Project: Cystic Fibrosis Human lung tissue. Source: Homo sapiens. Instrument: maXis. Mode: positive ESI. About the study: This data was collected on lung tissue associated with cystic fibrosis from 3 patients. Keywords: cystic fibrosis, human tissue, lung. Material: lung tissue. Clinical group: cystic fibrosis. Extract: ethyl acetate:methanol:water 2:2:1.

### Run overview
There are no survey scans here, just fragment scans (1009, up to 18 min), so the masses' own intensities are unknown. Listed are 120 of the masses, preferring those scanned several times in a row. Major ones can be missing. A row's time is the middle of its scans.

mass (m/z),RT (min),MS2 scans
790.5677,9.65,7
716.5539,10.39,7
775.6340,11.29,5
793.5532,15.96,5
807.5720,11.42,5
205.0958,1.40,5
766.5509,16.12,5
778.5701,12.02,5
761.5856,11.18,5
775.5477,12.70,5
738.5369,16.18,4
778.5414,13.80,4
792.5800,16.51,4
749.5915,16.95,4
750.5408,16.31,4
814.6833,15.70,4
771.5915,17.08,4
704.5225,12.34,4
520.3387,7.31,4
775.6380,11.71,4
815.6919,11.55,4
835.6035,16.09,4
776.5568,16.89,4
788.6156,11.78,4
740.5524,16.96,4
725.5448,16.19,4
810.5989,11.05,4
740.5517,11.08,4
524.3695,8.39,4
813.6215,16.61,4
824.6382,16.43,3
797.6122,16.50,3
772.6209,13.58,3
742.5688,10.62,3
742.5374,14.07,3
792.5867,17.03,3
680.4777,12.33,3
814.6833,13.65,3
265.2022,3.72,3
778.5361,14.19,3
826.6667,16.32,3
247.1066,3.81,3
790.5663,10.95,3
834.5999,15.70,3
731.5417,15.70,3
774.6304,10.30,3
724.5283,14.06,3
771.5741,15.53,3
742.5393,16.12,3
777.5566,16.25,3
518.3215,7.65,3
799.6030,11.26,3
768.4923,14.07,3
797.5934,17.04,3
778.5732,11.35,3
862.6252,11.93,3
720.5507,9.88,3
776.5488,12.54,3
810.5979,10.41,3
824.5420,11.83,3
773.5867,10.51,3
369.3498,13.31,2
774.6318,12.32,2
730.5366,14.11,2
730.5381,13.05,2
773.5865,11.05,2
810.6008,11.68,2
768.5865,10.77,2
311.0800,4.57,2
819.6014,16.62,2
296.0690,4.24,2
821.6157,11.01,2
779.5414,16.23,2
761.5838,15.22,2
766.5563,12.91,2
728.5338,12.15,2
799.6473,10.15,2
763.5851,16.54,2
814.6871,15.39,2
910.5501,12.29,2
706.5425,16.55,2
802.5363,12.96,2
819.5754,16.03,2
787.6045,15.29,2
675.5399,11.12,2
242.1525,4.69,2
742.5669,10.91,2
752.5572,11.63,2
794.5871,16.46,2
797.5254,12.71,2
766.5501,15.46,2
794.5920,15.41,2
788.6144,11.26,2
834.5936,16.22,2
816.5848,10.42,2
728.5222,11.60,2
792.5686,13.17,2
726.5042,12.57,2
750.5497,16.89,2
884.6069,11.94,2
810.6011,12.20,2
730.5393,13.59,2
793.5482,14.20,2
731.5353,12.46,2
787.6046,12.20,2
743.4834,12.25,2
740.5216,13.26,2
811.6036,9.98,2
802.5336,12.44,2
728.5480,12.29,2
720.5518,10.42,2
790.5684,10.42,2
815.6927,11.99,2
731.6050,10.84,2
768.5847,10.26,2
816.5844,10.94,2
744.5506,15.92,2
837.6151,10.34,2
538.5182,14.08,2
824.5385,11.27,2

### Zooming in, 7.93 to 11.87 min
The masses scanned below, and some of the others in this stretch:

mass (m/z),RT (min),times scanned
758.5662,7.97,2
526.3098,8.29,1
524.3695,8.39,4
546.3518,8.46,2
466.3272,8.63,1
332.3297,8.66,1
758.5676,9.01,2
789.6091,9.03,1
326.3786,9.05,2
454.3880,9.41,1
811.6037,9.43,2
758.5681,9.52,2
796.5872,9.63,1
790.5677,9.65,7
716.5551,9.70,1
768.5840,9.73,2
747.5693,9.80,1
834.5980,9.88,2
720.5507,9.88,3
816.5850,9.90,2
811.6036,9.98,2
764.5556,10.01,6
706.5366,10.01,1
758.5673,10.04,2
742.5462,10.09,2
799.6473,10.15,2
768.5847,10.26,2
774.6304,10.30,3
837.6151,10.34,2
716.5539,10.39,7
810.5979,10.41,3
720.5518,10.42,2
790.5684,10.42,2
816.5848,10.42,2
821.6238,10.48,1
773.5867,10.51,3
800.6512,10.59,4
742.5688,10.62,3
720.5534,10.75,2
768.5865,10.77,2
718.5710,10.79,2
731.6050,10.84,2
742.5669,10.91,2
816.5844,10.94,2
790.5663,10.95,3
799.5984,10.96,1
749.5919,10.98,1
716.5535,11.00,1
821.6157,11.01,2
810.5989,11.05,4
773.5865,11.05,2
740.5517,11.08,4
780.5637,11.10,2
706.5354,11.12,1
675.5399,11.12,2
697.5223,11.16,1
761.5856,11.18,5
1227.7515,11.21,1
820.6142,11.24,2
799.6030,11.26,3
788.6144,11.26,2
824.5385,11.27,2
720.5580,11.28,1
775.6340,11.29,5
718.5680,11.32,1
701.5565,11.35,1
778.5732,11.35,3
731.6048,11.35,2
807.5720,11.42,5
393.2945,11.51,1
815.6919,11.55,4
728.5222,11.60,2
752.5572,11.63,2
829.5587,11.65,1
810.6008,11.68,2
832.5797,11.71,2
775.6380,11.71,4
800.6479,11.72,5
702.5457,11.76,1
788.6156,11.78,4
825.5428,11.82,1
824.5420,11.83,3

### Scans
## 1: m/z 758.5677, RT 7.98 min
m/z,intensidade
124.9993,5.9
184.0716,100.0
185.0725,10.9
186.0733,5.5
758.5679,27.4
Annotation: [M+H]+ of PC 34:2, C42H80NO8P.

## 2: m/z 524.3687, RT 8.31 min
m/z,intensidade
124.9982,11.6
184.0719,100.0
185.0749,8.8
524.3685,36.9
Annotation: Ion formula C26H55NO7P+; adduct and structure open. Class: Glycerophospholipids.

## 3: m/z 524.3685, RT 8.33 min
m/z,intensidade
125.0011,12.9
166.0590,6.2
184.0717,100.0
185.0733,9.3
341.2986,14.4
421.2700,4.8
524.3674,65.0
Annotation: Ion formula C26H55NO7P+; adduct and structure open. Class: Glycerophospholipids.
Annotated peaks:
421.2700 C21H42O6P+
524.3674 C26H55NO7P+ (precursor)

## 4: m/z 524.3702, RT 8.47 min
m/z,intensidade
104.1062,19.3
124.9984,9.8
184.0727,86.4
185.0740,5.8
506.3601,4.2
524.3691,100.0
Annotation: Level 3: LPC 18:0 | C26H54NO7P | [M+H]+.
Annotated peaks:
104.1062 C5H14NO+
506.3601 C26H53NO6P+ (loss of H2O)
524.3691 C26H55NO7P+ (precursor)

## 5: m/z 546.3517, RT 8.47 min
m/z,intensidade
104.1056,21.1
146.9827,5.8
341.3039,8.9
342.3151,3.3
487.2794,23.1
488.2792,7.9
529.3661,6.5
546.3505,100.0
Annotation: Elutes with scan 4, and together they fit one molecule, C26H54NO7P, as [M+H]+ there and [M+Na]+ here. LPC 18:0, C26H54NO7P, [M+Na]+ (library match). Compound class: lysophosphatidylcholine.
Annotated peaks:
104.1056 C5H14NO+
341.3039 C21H41O3+
487.2794 C23H45NaO7P+ (loss of C3H9N)
546.3505 C26H54NNaO7P+ (precursor)

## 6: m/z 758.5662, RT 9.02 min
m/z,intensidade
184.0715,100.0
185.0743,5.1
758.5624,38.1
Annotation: phosphatidylcholine; PC 34:2; C42H80NO8P; [M+H]+.

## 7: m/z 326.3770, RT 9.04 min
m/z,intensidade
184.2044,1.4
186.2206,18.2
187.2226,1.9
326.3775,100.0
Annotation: [M]+ of C22H48N: Didecyl-dimethylammonium, CCCCCCCCCC[N+](C)(C)CCCCCCCCCC, or an isomer much like it. Class: Organonitrogen compounds.
Annotated peaks:
184.2044 C12H26N+
186.2206 C12H28N+
326.3775 C22H48N+ (precursor)

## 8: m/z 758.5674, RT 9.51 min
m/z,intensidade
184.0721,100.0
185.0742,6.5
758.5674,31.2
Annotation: phosphatidylcholine; PC 34:2; C42H80NO8P; [M+H]+. Only the total of carbons and double bonds is known.

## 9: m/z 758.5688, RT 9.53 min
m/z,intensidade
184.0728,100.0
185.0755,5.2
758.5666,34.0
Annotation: [M+H]+ of PC 34:2, C42H80NO8P.

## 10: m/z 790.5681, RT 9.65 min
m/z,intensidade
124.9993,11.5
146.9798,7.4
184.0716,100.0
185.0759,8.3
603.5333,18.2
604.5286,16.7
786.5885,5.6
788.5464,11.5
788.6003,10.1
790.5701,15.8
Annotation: Ion formula C44H82NNaO7P+; adduct and structure open. Class: Glycerophospholipids. This ion alone may not settle the call.

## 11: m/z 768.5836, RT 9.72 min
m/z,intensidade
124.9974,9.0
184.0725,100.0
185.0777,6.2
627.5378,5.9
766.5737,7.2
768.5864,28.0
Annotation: [M+H]+ of PC O-36:4, C44H82NO7P.

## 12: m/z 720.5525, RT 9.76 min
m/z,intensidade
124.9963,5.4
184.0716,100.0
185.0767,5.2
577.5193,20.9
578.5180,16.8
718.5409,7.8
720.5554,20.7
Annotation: Lipid: PC 31:0 (C39H78NO8P, [M+H]+). Only the total of carbons and double bonds is known.
Annotated peaks:
577.5193 C37H69O4+
720.5554 C39H79NO8P+ (precursor)

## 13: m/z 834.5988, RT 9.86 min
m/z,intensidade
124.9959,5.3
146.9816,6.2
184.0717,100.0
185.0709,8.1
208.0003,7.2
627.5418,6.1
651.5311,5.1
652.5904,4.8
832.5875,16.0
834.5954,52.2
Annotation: [M+H]+ of PC 40:6, C48H84NO8P.

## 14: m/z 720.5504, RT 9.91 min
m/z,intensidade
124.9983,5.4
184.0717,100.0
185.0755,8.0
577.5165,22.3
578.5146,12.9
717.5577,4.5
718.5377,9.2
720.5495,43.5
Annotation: PC 31:0, C39H78NO8P, [M+H]+; phosphatidylcholine by its class-specific fragments.
Annotated peaks:
577.5165 C37H69O4+
578.5146 C36H68NO4+
720.5495 C39H79NO8P+ (precursor)

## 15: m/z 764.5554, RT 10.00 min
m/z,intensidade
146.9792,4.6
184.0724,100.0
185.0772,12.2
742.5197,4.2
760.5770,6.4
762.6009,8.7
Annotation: Ion formula C42H80NNaO7P+; adduct and structure open. Class: Glycerophospholipids. This ion alone may not settle the call.

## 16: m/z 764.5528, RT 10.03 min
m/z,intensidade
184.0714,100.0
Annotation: Ion formula C42H80NNaO7P+; adduct and structure open. Class: Glycerophospholipids. This ion alone may not settle the call.

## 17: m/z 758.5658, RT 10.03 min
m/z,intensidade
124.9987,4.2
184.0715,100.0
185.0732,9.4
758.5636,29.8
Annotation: [M+H]+ of PC 34:2, C42H80NO8P (rule-based lipid annotation).

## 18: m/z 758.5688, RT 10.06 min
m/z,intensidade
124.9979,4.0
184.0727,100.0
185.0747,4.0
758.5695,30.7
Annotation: [M+H]+ of PC 34:2, C42H80NO8P (rule-based lipid annotation).

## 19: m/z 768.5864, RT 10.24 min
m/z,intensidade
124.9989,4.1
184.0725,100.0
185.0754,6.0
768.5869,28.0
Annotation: ether phosphatidylcholine; PC O-36:4; C44H82NO7P; [M+H]+.

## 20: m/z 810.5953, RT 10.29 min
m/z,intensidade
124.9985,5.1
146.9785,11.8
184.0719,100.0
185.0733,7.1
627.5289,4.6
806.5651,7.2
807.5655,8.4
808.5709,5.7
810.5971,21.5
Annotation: Ion C46H85NO8P+, likely [M+H]+ of C46H84NO8P; structure open. Class: Glycerophospholipids.

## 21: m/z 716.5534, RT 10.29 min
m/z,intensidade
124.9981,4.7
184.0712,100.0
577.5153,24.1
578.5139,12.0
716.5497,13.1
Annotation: Level 3: PC O-32:2 | C40H78NO7P | [M+H]+. Only the total of carbons and double bonds is known.
Annotated peaks:
577.5153 C37H69O4+
578.5139 C36H68NO4+
716.5497 C40H79NO7P+ (precursor)

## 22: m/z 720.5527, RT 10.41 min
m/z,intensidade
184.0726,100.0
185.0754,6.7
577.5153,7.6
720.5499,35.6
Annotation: Fragments are those of a phosphatidylcholine. Mass fits PC 31:0, C39H78NO8P, as [M+H]+. Sum composition; the individual chains are not resolved.
Annotated peaks:
577.5153 C37H69O4+
720.5499 C39H79NO8P+ (precursor)

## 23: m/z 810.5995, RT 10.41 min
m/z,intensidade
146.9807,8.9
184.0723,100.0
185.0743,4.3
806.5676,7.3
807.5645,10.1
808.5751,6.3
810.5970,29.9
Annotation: Ion C46H85NO8P+, likely [M+H]+ of C46H84NO8P; structure open. Class: Glycerophospholipids.

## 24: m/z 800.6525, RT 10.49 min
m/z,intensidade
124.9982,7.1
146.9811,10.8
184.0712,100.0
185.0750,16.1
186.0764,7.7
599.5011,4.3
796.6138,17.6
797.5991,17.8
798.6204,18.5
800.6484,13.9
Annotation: Ion C46H91NO7P+, likely [M+H]+ of C46H90NO7P; structure open.

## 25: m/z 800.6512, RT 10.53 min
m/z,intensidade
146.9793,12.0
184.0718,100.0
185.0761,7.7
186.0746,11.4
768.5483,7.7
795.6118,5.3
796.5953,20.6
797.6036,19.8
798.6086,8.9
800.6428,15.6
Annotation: Ion C46H91NO7P+, likely [M+H]+ of C46H90NO7P; structure open. Class: Glycerophospholipids.

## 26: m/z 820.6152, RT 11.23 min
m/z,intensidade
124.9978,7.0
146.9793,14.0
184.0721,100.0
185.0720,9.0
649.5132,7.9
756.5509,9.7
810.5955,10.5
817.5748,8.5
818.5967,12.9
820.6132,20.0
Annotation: Best ion formula, uncertain: C46H88NNaO7P+. This ion alone may not settle the call.

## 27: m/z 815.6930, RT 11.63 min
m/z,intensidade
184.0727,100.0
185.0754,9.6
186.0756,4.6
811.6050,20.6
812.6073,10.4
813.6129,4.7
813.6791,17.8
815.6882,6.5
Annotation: Ion C47H96N2O6P+, likely [M+H]+ of C47H95N2O6P; structure open. This scan alone may not settle the call.

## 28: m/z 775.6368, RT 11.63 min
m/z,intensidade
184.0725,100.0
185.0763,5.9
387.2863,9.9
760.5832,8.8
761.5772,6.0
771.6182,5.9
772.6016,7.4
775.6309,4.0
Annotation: Probably PC O-36:1, C44H88NO7P, as [M+H]+. What was isolated is the M+1 isotope of that ion.

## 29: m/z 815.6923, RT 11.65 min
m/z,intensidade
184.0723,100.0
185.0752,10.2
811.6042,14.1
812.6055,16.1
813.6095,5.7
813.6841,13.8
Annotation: Ion C47H96N2O6P+, likely [M+H]+ of C47H95N2O6P; structure open. This scan alone may not settle the call.

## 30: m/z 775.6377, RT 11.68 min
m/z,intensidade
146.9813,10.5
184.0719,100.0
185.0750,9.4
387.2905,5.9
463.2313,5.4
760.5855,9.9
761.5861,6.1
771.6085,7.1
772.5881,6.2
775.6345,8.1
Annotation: Tentatively the lipid PC O-36:1 (C44H88NO7P, [M+H]+). What was isolated is the M+1 isotope of that ion.

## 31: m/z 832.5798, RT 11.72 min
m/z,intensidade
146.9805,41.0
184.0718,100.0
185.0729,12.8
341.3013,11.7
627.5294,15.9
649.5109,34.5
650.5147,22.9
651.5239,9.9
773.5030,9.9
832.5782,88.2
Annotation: Best ion formula, uncertain: C46H84NNaO8P+. Class: Glycerophospholipids.
Annotated peaks:
341.3013 C21H41O3+
773.5030 C43H75NaO8P+ (loss of C3H9N)
832.5782 C46H84NNaO8P+ (precursor)

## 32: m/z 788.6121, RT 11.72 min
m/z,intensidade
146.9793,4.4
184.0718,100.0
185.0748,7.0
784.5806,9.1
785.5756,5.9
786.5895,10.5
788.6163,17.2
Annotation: Ion C44H87NO8P+, likely [M+H]+ of C44H86NO8P; structure open. This scan alone may not settle the call.

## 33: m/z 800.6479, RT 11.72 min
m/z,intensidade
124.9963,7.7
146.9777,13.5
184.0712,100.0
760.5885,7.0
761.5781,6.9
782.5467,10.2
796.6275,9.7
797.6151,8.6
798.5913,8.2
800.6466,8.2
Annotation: Probably PC O-38:2, C46H90NO7P, as [M+H]+.

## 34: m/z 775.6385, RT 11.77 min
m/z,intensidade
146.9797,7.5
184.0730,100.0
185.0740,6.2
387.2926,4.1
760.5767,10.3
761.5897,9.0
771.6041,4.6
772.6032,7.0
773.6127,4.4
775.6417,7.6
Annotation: Probably PC O-36:1, C44H88NO7P, as [M+H]+. What was isolated is the M+1 isotope of that ion.

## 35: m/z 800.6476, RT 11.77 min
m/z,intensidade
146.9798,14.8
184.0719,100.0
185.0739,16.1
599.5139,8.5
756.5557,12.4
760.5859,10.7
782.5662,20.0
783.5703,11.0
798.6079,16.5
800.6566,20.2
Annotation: Probably PC O-38:2, C46H90NO7P, as [M+H]+.

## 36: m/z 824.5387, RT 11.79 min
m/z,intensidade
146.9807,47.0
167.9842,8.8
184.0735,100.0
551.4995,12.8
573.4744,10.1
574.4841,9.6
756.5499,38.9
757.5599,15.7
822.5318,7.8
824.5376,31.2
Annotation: Best ion formula, uncertain: C45H79NO10P+.
Annotated peaks:
551.4995 C35H67O4+

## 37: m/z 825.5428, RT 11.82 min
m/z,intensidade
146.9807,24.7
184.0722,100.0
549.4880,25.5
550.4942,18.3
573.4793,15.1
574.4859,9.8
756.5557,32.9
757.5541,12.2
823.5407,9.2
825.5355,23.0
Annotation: Best ion formula, uncertain: C45H79NO10P+. What was isolated is the M+1 isotope of that ion.

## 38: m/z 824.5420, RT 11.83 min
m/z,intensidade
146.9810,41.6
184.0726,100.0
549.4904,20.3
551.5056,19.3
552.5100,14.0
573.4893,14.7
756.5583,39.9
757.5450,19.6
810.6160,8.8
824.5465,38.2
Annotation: Best ion formula, uncertain: C45H79NO10P+.
Annotated peaks:
552.5100 C38H66NO+
824.5465 C45H79NO10P+ (precursor)

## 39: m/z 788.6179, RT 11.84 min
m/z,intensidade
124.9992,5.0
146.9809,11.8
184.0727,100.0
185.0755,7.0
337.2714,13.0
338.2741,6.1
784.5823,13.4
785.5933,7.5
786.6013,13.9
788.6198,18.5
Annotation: Ion C44H87NO8P+, likely [M+H]+ of C44H86NO8P; structure open.
Annotated peaks:
337.2714 C21H37O3+
788.6198 C44H87NO8P+ (precursor)

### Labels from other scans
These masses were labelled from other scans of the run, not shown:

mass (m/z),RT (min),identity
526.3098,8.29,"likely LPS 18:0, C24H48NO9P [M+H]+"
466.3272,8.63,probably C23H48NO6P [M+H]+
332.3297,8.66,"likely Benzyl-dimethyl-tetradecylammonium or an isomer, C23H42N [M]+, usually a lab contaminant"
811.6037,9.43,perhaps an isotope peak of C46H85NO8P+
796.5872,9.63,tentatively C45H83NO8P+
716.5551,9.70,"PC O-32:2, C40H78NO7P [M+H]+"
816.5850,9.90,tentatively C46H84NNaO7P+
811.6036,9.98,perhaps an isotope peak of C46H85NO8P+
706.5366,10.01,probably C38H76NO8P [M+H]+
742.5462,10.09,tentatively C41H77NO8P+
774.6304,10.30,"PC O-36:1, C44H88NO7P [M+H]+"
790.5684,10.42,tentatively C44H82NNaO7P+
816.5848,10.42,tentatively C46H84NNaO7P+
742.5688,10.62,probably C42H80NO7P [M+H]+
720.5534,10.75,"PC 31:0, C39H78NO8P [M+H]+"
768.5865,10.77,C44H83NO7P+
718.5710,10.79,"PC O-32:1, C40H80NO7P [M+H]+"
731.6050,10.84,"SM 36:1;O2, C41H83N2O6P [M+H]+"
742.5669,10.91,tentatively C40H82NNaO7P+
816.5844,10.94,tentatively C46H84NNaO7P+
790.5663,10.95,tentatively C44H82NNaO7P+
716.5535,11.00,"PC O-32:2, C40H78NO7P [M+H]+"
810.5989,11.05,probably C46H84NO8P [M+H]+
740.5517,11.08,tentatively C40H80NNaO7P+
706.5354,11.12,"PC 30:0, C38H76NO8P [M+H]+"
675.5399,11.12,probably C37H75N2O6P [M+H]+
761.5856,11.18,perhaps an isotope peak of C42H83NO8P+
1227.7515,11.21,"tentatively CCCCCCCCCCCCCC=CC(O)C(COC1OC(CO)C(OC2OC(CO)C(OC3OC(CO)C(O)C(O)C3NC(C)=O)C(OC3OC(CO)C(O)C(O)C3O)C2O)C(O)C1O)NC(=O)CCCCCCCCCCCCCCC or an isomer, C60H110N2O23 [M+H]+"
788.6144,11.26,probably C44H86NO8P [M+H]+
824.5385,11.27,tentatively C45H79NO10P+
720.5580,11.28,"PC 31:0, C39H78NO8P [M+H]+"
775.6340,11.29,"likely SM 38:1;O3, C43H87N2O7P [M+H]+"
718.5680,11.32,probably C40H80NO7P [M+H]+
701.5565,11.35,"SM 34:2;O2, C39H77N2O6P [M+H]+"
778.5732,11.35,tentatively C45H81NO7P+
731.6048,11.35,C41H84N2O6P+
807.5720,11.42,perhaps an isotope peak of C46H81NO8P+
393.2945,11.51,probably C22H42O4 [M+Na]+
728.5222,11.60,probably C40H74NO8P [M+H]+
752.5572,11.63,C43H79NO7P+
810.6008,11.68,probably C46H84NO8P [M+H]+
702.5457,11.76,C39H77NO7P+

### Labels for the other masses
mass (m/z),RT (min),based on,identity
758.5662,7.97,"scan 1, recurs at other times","PC 34:2, C42H80NO8P [M+H]+ (perhaps background, or a peak's tail)"
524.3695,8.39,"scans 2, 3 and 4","LPC 18:0, C26H54NO7P [M+H]+"
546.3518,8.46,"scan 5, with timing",probably [M+Na]+ of the molecule that gives 524.3695 (LPC 18:0)
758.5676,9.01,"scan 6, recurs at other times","PC 34:2, C42H80NO8P [M+H]+ (perhaps background, or a peak's tail)"
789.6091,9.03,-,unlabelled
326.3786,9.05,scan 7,"Didecyl-dimethylammonium or an isomer, C22H48N [M]+, usually a lab contaminant"
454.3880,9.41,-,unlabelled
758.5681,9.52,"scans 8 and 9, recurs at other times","PC 34:2, C42H80NO8P [M+H]+ (perhaps background, or a peak's tail)"
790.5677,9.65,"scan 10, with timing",probably [M+Na]+ of the molecule that gives 768.5840 (PC O-36:4)
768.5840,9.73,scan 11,"PC O-36:4, C44H82NO7P [M+H]+"
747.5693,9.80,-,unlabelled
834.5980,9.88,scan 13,"PC 40:6, C48H84NO8P [M+H]+"
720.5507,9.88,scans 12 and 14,"PC 31:0, C39H78NO8P [M+H]+"
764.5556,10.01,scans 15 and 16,probably C42H80NNaO7P+
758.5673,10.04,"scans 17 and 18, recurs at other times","PC 34:2, C42H80NO8P [M+H]+ (perhaps background, or a peak's tail)"
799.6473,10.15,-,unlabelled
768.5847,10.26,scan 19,"PC O-36:4, C44H82NO7P [M+H]+"
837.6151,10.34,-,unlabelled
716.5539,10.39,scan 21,"PC O-32:2, C40H78NO7P [M+H]+"
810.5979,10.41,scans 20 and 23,probably C46H84NO8P [M+H]+
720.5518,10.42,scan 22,"PC 31:0, C39H78NO8P [M+H]+"
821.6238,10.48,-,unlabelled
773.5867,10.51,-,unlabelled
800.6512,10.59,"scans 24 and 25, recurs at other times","probably C46H90NO7P [M+H]+ (perhaps background, or a peak's tail)"
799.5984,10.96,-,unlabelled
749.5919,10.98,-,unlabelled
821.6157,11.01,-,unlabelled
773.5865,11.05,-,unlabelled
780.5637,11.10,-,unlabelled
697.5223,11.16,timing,probably [M+Na]+ of the molecule that gives 675.5399 (C37H75N2O6P)
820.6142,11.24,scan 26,tentatively C46H88NNaO7P+
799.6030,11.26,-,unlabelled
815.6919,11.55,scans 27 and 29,probably C47H95N2O6P [M+H]+
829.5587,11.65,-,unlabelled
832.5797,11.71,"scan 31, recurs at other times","tentatively C46H84NNaO8P+ (perhaps background, or a peak's tail)"
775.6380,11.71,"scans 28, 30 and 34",perhaps an isotope peak of C44H89NO7P+
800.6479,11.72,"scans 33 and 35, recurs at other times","likely PC O-38:2, C46H90NO7P [M+H]+ (perhaps background, or a peak's tail)"
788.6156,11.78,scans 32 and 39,probably C44H86NO8P [M+H]+
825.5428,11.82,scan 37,perhaps an isotope peak of C45H79NO10P+
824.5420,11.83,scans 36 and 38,tentatively C45H79NO10P+

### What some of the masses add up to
- At 8.39 min, 2 masses probably come from one molecule, LPC 18:0 (C26H54NO7P): 524.3695 [M+H]+ and 546.3518 [M+Na]+.
- At 9.73 min, 2 masses probably come from one molecule, PC O-36:4 (C44H82NO7P): 768.5840 [M+H]+ and 790.5677 [M+Na]+.
- At 11.12 min, 2 masses probably come from one molecule, C37H75N2O6P: 675.5399 [M+H]+ and 697.5223 [M+Na]+.